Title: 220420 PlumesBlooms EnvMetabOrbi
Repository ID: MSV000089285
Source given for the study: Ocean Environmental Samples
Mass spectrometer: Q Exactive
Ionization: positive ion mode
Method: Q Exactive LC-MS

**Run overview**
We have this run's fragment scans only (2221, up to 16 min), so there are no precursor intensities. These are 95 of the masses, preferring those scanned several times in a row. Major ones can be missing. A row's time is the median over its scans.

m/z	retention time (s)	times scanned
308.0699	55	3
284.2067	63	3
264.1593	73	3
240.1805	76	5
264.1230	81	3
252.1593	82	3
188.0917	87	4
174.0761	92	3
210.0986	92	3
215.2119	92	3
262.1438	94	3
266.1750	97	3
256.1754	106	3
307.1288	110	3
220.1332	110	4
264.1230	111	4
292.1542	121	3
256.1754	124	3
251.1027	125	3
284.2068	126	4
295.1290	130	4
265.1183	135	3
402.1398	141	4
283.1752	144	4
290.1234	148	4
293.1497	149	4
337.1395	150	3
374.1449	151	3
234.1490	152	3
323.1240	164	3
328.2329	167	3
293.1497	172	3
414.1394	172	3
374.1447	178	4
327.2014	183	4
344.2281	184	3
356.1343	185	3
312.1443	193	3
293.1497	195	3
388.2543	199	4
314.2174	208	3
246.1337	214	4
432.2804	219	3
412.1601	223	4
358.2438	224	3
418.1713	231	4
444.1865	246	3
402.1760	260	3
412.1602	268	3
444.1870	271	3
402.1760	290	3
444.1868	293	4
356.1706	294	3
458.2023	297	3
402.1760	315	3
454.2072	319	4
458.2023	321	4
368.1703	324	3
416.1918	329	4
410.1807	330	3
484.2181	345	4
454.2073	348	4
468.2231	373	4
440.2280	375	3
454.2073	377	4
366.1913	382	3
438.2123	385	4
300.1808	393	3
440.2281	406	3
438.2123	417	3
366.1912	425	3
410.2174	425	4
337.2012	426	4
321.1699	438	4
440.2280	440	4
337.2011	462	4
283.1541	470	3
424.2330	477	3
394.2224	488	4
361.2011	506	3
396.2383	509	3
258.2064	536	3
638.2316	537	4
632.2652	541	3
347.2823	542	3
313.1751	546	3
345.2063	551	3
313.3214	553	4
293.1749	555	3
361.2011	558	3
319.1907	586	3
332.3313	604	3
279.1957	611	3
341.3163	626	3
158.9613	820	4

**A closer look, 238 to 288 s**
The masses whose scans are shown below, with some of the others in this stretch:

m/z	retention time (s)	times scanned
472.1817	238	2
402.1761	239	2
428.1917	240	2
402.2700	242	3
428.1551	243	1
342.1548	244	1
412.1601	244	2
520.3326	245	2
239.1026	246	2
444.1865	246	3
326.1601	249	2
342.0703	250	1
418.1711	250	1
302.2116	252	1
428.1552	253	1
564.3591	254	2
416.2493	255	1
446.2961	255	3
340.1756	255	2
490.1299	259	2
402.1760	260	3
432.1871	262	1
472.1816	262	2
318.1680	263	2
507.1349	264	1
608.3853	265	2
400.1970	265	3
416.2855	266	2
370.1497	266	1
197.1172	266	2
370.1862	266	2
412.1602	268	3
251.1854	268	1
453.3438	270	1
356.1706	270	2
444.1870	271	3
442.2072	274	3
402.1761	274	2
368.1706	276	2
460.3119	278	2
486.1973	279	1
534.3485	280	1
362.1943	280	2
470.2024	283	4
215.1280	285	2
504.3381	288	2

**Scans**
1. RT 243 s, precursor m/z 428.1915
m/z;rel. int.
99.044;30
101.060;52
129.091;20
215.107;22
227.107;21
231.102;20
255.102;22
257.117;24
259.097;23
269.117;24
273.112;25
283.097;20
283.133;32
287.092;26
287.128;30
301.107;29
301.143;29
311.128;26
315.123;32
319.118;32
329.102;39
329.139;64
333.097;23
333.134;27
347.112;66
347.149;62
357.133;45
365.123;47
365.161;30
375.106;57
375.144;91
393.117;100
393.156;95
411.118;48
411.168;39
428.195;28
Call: Likely formula C20H26O9 ([M+NH4]+, ion C20H30NO9+).
Assigned peaks:
  99.044 C5H7O2+
  101.060 C5H9O2+
  129.091 C7H13O2+
  215.107 C14H15O2+
  227.107 C15H15O2+
  231.102 C14H15O3+
  269.117 C17H17O3+
  283.097 C17H15O4+
  283.133 C18H19O3+
  287.128 C17H19O4+
  301.107 C17H17O5+
  301.143 C18H21O4+
  311.128 C19H19O4+
  315.123 C18H19O5+
  319.118 C17H19O6+
  329.102 C18H17O6+
  329.139 C19H21O5+
  333.097 C17H17O7+
  333.134 C18H21O6+
  347.112 C18H19O7+
  347.149 C19H23O6+
  357.133 C20H21O6+
  365.123 C18H21O8+
  375.144 C20H23O7+ loss of 2 H2O + NH3
  393.156 C20H25O8+ loss of H2O + NH3
  428.195 precursor

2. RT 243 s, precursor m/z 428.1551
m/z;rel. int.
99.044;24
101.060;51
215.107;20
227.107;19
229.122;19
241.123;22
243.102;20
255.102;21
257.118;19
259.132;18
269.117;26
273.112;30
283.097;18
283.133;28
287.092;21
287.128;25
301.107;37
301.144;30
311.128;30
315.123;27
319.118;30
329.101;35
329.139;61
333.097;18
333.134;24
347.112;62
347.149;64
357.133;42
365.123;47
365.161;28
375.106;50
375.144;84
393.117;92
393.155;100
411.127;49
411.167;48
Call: Likely formula C19H22O10 ([M+NH4]+, ion C19H26NO10+).
Assigned peaks:
  99.044 C5H7O2+
  101.060 C5H9O2+
  215.107 C14H15O2+
  227.107 C15H15O2+
  229.122 C15H17O2+
  241.123 C16H17O2+
  243.102 C15H15O3+
  255.102 C16H15O3+
  257.118 C16H17O3+
  259.132 C16H19O3+
  269.117 C17H17O3+
  273.112 C16H17O4+
  283.097 C17H15O4+
  283.133 C18H19O3+
  287.092 C16H15O5+
  287.128 C17H19O4+
  301.107 C17H17O5+
  301.144 C18H21O4+
  315.123 C18H19O5+
  319.118 C17H19O6+
  329.101 C18H17O6+
  333.097 C17H17O7+
  333.134 C18H21O6+ loss of CH5NO4
  347.112 C18H19O7+
  365.123 C18H21O8+ loss of CH5NO2
  393.117 C19H21O9+ loss of H2O + NH3

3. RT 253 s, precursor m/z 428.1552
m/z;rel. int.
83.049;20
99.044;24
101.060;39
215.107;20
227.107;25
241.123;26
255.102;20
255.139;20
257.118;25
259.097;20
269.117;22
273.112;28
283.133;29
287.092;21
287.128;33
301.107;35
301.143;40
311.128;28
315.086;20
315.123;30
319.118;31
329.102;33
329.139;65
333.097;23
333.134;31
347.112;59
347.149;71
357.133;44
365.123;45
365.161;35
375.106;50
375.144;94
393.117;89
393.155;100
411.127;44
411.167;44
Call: Likely formula C19H22O10 ([M+NH4]+, ion C19H26NO10+).
Assigned peaks:
  83.049 C5H7O+
  99.044 C5H7O2+
  101.060 C5H9O2+
  215.107 C14H15O2+
  227.107 C15H15O2+
  241.123 C16H17O2+
  255.102 C16H15O3+
  255.139 C17H19O2+
  257.118 C16H17O3+
  259.097 C15H15O4+
  269.117 C17H17O3+
  273.112 C16H17O4+
  283.133 C18H19O3+
  287.092 C16H15O5+
  287.128 C17H19O4+
  301.107 C17H17O5+
  301.143 C18H21O4+
  315.086 C17H15O6+
  315.123 C18H19O5+
  319.118 C17H19O6+
  329.102 C18H17O6+
  333.097 C17H17O7+
  333.134 C18H21O6+ loss of CH5NO4
  347.112 C18H19O7+
  365.123 C18H21O8+ loss of CH5NO2
  393.117 C19H21O9+ loss of H2O + NH3

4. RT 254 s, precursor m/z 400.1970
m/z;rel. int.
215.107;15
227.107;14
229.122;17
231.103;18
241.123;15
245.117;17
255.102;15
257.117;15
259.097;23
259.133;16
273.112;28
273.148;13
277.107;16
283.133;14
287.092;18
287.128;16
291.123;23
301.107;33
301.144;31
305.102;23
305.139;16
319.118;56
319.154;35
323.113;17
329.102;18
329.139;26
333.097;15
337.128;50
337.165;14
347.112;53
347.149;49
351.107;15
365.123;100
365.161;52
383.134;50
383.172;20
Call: Likely formula C19H26O8 ([M+NH4]+, ion C19H30NO8+).
Assigned peaks:
  215.107 C14H15O2+
  241.123 C16H17O2+
  255.102 C16H15O3+
  257.117 C16H17O3+
  259.133 C16H19O3+
  273.112 C16H17O4+
  273.148 C17H21O3+
  283.133 C18H19O3+
  287.092 C16H15O5+
  287.128 C17H19O4+
  291.123 C16H19O5+
  301.107 C17H17O5+
  301.144 C18H21O4+
  305.102 C16H17O6+
  305.139 C17H21O5+
  319.118 C17H19O6+
  319.154 C18H23O5+
  323.113 C16H19O7+
  329.139 C19H21O5+
  337.128 C17H21O7+
  337.165 C18H25O6+ loss of CH5NO2
  347.149 C19H23O6+ loss of 2 H2O + NH3
  365.161 C19H25O7+ loss of H2O + NH3

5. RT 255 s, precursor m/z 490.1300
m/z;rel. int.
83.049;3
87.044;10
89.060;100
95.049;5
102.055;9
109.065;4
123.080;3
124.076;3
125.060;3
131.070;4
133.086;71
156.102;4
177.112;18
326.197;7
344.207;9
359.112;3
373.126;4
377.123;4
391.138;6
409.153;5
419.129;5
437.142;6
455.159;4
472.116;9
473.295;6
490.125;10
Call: Fragments with one fitting formula: 133.086 C6H13O3+, 102.055 C4H8NO2+, 89.060 C4H9O2+, 87.044 C4H7O2+. Often a marker: 133.086 (polyethylene glycol unit), 89.060 (polyethylene glycol unit); isomers are possible. Formula candidates: C25H25NNaO6S+ 0.44.

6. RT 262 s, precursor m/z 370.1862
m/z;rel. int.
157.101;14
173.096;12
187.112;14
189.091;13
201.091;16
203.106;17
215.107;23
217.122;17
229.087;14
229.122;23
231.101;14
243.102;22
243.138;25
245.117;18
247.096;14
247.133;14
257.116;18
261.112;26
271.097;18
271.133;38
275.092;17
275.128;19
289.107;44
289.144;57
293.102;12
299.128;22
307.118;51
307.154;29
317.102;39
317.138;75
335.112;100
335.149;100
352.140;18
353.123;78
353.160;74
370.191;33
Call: Likely formula C18H24O7 ([M+NH4]+, ion C18H28NO7+).
Assigned peaks:
  157.101 C12H13+
  173.096 C12H13O+
  187.112 C13H15O+
  189.091 C12H13O2+
  201.091 C13H13O2+
  203.106 C13H15O2+
  217.122 C14H17O2+
  229.122 C15H17O2+
  243.102 C15H15O3+
  243.138 C16H19O2+
  245.117 C15H17O3+
  247.133 C15H19O3+
  261.112 C15H17O4+
  271.097 C16H15O4+
  271.133 C17H19O3+
  275.092 C15H15O5+
  275.128 C16H19O4+
  289.107 C16H17O5+
  289.144 C17H21O4+
  293.102 C15H17O6+
  299.128 C18H19O4+
  307.118 C16H19O6+
  307.154 C17H23O5+ loss of CH5NO2
  317.138 C18H21O5+ loss of 2 H2O + NH3
  335.149 C18H23O6+ loss of H2O + NH3
  353.160 C18H25O7+ loss of NH3

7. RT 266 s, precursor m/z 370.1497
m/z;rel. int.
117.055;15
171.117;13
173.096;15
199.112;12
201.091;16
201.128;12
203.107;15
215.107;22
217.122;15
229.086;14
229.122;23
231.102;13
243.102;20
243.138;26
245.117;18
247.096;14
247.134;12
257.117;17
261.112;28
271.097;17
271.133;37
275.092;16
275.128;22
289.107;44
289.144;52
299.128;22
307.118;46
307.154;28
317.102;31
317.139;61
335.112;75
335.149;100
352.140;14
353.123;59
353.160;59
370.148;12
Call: Likely formula C17H20O8 ([M+NH4]+, ion C17H24NO8+).
Assigned peaks:
  117.055 C5H9O3+
  171.117 C13H15+
  173.096 C12H13O+
  199.112 C14H15O+
  201.091 C13H13O2+
  201.128 C14H17O+
  203.107 C13H15O2+
  215.107 C14H15O2+
  217.122 C14H17O2+
  229.086 C14H13O3+
  229.122 C15H17O2+
  231.102 C14H15O3+
  243.102 C15H15O3+
  243.138 C16H19O2+
  245.117 C15H17O3+
  247.096 C14H15O4+
  247.134 C15H19O3+
  257.117 C16H17O3+
  261.112 C15H17O4+
  271.097 C16H15O4+
  275.092 C15H15O5+
  275.128 C16H19O4+ loss of CH5NO4
  289.107 C16H17O5+
  307.118 C16H19O6+ loss of CH5NO2
  317.102 C17H17O6+ loss of 2 H2O + NH3
  335.112 C17H19O7+ loss of H2O + NH3
  352.140 C17H22NO7+ loss of H2O
  353.123 C17H21O8+ loss of NH3
  370.148 precursor

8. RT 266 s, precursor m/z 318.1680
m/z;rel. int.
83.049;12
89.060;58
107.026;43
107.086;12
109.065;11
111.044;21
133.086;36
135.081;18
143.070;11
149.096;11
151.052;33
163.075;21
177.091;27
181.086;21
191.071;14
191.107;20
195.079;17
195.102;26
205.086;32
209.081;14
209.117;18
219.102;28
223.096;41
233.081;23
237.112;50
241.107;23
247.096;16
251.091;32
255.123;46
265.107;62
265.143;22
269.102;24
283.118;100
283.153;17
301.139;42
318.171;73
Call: Probably not a sample metabolite as such: calcium adduct ion, CaC10H29N3O4Na+.

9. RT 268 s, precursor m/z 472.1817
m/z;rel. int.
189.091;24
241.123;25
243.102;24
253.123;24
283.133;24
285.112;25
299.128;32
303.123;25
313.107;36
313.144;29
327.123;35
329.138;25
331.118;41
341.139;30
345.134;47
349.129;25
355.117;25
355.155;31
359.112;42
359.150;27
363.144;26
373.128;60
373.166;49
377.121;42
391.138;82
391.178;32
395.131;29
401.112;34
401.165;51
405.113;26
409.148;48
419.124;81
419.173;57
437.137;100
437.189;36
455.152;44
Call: The ion is C21H30NO11+.
Assigned peaks:
  189.091 C12H13O2+
  241.123 C16H17O2+
  243.102 C15H15O3+
  253.123 C17H17O2+
  283.133 C18H19O3+
  299.128 C18H19O4+
  303.123 C17H19O5+
  313.107 C18H17O5+
  313.144 C19H21O4+
  327.123 C19H19O5+
  329.138 C19H21O5+
  331.118 C18H19O6+
  341.139 C20H21O5+
  345.134 C19H21O6+
  349.129 C18H21O7+
  355.117 C20H19O6+
  359.112 C19H19O7+
  359.150 C20H23O6+
  363.144 C19H23O7+
  373.128 C20H21O7+
  391.138 C20H23O8+

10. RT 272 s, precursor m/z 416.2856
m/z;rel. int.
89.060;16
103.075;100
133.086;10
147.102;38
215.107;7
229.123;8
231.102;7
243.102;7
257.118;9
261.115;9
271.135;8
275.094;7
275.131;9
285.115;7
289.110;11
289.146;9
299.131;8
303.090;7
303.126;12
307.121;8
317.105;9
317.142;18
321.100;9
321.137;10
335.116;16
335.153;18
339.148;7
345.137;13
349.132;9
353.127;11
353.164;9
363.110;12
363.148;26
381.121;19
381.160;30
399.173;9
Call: [M+NH4]+ of C18H38O9; a weak lead is COCCOCCOCCOCCOCCOCCOCCOCCOC or something close to it. Some main peaks are unassigned, so the spectrum may be mixed.

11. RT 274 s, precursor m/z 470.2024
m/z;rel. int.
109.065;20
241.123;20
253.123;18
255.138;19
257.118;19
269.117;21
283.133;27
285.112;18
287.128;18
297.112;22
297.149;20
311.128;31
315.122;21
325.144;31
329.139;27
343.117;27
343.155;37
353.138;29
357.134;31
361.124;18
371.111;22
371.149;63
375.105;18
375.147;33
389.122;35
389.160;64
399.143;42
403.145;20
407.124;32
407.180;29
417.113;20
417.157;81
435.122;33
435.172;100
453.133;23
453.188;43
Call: Likely formula C22H28O10 ([M+NH4]+, ion C22H32NO10+).

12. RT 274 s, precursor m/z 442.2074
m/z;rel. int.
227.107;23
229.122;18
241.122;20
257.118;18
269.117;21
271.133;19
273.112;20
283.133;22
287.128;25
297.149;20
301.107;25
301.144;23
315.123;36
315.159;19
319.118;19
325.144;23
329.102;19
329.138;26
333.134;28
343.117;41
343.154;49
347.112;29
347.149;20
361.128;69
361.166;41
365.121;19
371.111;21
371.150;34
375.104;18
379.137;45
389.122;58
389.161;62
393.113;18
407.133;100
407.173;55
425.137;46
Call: Likely formula C21H28O9 ([M+NH4]+, ion C21H32NO9+).
Assigned peaks:
  227.107 C15H15O2+
  229.122 C15H17O2+
  241.122 C16H17O2+
  283.133 C18H19O3+
  297.149 C19H21O3+
  301.144 C18H21O4+
  315.123 C18H19O5+
  315.159 C19H23O4+
  325.144 C20H21O4+
  329.102 C18H17O6+
  329.138 C19H21O5+
  333.134 C18H21O6+
  343.117 C19H19O6+
  343.154 C20H23O5+
  347.112 C18H19O7+
  347.149 C19H23O6+
  361.128 C19H21O7+
  361.166 C20H25O6+
  371.150 C21H23O6+
  389.161 C21H25O7+ loss of 2 H2O + NH3

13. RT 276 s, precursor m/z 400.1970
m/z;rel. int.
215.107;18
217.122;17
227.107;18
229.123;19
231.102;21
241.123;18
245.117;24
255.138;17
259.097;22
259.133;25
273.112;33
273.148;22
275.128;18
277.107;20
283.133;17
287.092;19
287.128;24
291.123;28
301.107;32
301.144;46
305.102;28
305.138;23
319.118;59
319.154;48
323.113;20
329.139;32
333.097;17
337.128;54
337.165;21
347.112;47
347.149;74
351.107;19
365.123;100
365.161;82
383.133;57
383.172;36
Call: Likely formula C19H26O8 ([M+NH4]+, ion C19H30NO8+).
Assigned peaks:
  215.107 C14H15O2+
  217.122 C14H17O2+
  241.123 C16H17O2+
  255.138 C17H19O2+
  259.133 C16H19O3+
  273.112 C16H17O4+
  273.148 C17H21O3+
  275.128 C16H19O4+
  283.133 C18H19O3+
  287.092 C16H15O5+
  287.128 C17H19O4+
  291.123 C16H19O5+
  301.107 C17H17O5+
  301.144 C18H21O4+
  305.102 C16H17O6+
  305.138 C17H21O5+
  319.118 C17H19O6+
  319.154 C18H23O5+
  323.113 C16H19O7+
  329.139 C19H21O5+
  337.128 C17H21O7+
  337.165 C18H25O6+ loss of CH5NO2
  347.149 C19H23O6+ loss of 2 H2O + NH3
  365.161 C19H25O7+ loss of H2O + NH3

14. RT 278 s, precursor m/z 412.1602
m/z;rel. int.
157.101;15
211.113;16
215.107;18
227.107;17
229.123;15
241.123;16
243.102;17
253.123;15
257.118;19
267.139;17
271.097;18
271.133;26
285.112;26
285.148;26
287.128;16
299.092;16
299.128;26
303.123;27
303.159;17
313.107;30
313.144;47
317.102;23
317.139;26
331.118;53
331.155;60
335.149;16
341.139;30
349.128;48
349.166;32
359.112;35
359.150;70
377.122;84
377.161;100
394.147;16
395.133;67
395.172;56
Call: Likely formula C19H22O9 ([M+NH4]+, ion C19H26NO9+).
Assigned peaks:
  157.101 C12H13+
  211.113 C15H15O+
  215.107 C14H15O2+
  227.107 C15H15O2+
  229.123 C15H17O2+
  241.123 C16H17O2+
  243.102 C15H15O3+
  253.123 C17H17O2+
  257.118 C16H17O3+
  267.139 C18H19O2+
  271.097 C16H15O4+
  271.133 C17H19O3+
  285.112 C17H17O4+
  285.148 C18H21O3+
  287.128 C17H19O4+
  299.092 C17H15O5+
  299.128 C18H19O4+
  303.123 C17H19O5+
  303.159 C18H23O4+
  313.107 C18H17O5+
  317.102 C17H17O6+
  317.139 C18H21O5+ loss of CH5NO4
  331.118 C18H19O6+
  335.149 C18H23O6+ loss of CH3NO3
  349.128 C18H21O7+ loss of CH5NO2
  359.112 C19H19O7+ loss of 2 H2O + NH3
  377.122 C19H21O8+ loss of H2O + NH3
  395.133 C19H23O9+ loss of NH3

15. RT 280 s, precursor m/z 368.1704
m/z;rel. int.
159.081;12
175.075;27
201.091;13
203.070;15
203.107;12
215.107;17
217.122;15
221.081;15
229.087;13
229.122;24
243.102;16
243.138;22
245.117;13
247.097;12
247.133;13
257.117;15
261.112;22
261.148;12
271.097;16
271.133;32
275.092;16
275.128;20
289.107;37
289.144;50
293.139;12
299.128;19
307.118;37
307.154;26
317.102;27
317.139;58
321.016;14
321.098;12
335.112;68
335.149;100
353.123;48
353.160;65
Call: Best ion formula, uncertain: C18H26NO7+.
Assigned peaks:
  159.081 C11H11O+
  175.075 C11H11O2+
  201.091 C13H13O2+
  203.070 C12H11O3+
  203.107 C13H15O2+
  215.107 C14H15O2+
  217.122 C14H17O2+
  221.081 C12H13O4+
  229.122 C15H17O2+
  243.102 C15H15O3+
  243.138 C16H19O2+
  245.117 C15H17O3+
  247.097 C14H15O4+
  247.133 C15H19O3+
  257.117 C16H17O3+
  261.112 C15H17O4+
  261.148 C16H21O3+
  271.097 C16H15O4+
  271.133 C17H19O3+
  275.092 C15H15O5+
  275.128 C16H19O4+ loss of C2H7NO3
  289.107 C16H17O5+
  289.144 C17H21O4+ loss of CH5NO3
  293.139 C16H21O5+ loss of C2H5NO2
  307.118 C16H19O6+ loss of C2H7NO
  307.154 C17H23O5+ loss of CH3NO2

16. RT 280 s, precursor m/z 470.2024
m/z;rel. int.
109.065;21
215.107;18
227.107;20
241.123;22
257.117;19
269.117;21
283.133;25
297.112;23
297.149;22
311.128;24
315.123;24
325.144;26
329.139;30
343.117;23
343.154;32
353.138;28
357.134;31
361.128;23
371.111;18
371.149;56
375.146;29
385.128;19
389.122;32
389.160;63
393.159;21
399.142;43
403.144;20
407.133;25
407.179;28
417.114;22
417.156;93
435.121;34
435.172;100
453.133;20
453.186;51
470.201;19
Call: The ion is C22H32NO10+.
Assigned peaks:
  109.065 C7H9O+
  215.107 C14H15O2+
  227.107 C15H15O2+
  241.123 C16H17O2+
  257.117 C16H17O3+
  297.149 C19H21O3+
  311.128 C19H19O4+
  325.144 C20H21O4+
  329.139 C19H21O5+
  343.117 C19H19O6+
  343.154 C20H23O5+
  353.138 C21H21O5+
  357.134 C20H21O6+
  361.128 C19H21O7+
  371.149 C21H23O6+
  385.128 C21H21O7+
  389.160 C21H25O7+
  407.133 C20H23O9+
  407.179 C17H29NO10+•
  417.156 C22H25O8+ loss of 2 H2O + NH3
  470.201 precursor

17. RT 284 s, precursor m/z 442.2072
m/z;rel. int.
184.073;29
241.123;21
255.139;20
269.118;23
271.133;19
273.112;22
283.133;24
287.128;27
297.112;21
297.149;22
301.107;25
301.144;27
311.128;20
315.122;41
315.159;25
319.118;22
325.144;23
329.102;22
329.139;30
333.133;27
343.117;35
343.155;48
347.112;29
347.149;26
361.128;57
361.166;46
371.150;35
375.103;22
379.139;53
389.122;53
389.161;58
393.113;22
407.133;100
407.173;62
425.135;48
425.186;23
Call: Likely formula C21H28O9 ([M+NH4]+, ion C21H32NO9+).
Assigned peaks:
  241.123 C16H17O2+
  283.133 C18H19O3+
  297.112 C18H17O4+
  297.149 C19H21O3+
  301.144 C18H21O4+
  311.128 C19H19O4+
  315.122 C18H19O5+
  315.159 C19H23O4+
  325.144 C20H21O4+
  329.102 C18H17O6+
  329.139 C19H21O5+
  333.133 C18H21O6+
  343.117 C19H19O6+
  343.155 C20H23O5+
  347.112 C18H19O7+
  347.149 C19H23O6+
  361.128 C19H21O7+
  361.166 C20H25O6+
  371.150 C21H23O6+
  379.139 C19H23O8+
  389.161 C21H25O7+ loss of 2 H2O + NH3

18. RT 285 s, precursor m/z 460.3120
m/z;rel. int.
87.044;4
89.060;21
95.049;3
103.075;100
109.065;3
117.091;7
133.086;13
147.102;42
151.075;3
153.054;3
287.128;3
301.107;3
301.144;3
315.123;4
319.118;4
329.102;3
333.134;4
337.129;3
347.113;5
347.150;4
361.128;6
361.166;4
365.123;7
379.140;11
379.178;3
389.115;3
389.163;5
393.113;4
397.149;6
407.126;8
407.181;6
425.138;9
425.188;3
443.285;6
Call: [M+NH4]+ of C20H42O10; a weak lead is COCCOCCOCCOCCOCCOCCOCCOCCOCCOC or something close to it. Class: Organooxygen compounds.
Ranked candidates for C20H42O10 [M+NH4]+:
  0.27 COCCOCCOCCOCCOCCOCCOCCOCCOCCOC
  0.73 other
Assigned peaks:
  87.044 C4H7O2+
  89.060 C4H9O2+
  103.075 C5H11O2+
  117.091 C6H13O2+
  133.086 C6H13O3+
  147.102 C7H15O3+
  443.285 C20H43O10+ loss of NH3

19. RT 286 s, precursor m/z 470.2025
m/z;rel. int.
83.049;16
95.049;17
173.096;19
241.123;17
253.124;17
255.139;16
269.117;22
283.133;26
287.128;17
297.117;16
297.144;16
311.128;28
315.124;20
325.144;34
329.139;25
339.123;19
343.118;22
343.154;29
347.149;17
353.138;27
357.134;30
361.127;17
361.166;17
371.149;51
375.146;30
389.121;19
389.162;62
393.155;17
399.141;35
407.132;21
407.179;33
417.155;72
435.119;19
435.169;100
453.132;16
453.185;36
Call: The ion is C22H32NO10+.
Assigned peaks:
  83.049 C5H7O+
  95.049 C6H7O+
  173.096 C12H13O+
  241.123 C16H17O2+
  255.139 C17H19O2+
  287.128 C17H19O4+
  297.117 C11H21O9+
  311.128 C19H19O4+
  325.144 C20H21O4+
  329.139 C19H21O5+
  339.123 C20H19O5+
  343.118 C19H19O6+
  343.154 C20H23O5+
  347.149 C19H23O6+
  353.138 C21H21O5+
  357.134 C20H21O6+
  371.149 C21H23O6+
  393.155 C20H25O8+ loss of C2H7NO2
  407.179 C17H29NO10+•
  417.155 C22H25O8+ loss of 2 H2O + NH3

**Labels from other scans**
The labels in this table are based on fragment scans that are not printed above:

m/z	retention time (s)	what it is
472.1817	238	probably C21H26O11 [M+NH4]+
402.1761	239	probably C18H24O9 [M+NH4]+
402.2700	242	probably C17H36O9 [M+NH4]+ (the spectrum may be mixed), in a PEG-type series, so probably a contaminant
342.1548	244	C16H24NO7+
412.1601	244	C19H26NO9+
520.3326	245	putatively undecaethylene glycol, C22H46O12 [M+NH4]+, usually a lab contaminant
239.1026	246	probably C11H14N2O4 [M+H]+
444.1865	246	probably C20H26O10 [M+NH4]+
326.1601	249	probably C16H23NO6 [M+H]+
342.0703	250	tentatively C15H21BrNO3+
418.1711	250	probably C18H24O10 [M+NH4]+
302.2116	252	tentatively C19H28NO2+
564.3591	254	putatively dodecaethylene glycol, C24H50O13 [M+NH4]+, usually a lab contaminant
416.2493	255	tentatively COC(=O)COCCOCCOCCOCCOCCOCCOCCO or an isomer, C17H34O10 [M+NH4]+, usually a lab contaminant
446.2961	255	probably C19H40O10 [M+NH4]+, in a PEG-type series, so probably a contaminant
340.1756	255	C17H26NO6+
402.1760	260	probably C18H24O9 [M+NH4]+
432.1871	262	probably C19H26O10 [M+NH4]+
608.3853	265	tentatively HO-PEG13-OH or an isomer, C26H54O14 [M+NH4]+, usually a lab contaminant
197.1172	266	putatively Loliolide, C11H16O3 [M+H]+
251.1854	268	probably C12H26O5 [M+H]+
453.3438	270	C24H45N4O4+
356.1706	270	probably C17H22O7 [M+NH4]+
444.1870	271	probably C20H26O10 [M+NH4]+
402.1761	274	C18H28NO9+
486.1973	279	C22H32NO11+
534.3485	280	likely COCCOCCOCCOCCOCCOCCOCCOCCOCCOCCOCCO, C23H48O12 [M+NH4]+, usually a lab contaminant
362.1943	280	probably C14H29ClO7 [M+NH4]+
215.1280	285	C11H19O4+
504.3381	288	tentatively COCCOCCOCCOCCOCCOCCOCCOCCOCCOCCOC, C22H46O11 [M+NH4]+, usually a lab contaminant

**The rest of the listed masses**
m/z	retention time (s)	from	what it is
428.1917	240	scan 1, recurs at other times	probably C20H26O9 [M+NH4]+ (perhaps background, or a peak's tail)
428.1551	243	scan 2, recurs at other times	probably C19H22O10 [M+NH4]+ (perhaps background, or a peak's tail)
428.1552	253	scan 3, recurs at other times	probably C19H22O10 [M+NH4]+ (perhaps background, or a peak's tail)
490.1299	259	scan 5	unlabelled
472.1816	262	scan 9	C21H30NO11+
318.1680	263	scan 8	probably a calcium adduct ion
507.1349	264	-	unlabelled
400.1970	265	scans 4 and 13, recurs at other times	probably C19H26O8 [M+NH4]+ (perhaps background, or a peak's tail)
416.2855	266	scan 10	tentatively COCCOCCOCCOCCOCCOCCOCCOCCOC or an isomer, C18H38O9 [M+NH4]+ (the spectrum may be mixed), usually a lab contaminant
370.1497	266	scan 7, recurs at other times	probably C17H20O8 [M+NH4]+ (perhaps background, or a peak's tail)
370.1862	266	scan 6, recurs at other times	probably C18H24O7 [M+NH4]+ (perhaps background, or a peak's tail)
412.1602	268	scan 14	probably C19H22O9 [M+NH4]+
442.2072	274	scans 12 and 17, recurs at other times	probably C21H28O9 [M+NH4]+ (perhaps background, or a peak's tail)
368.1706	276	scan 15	tentatively C18H26NO7+
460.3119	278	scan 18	tentatively COCCOCCOCCOCCOCCOCCOCCOCCOCCOC or an isomer, C20H42O10 [M+NH4]+, usually a lab contaminant
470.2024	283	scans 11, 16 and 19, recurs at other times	probably C22H28O10 [M+NH4]+ (perhaps background, or a peak's tail)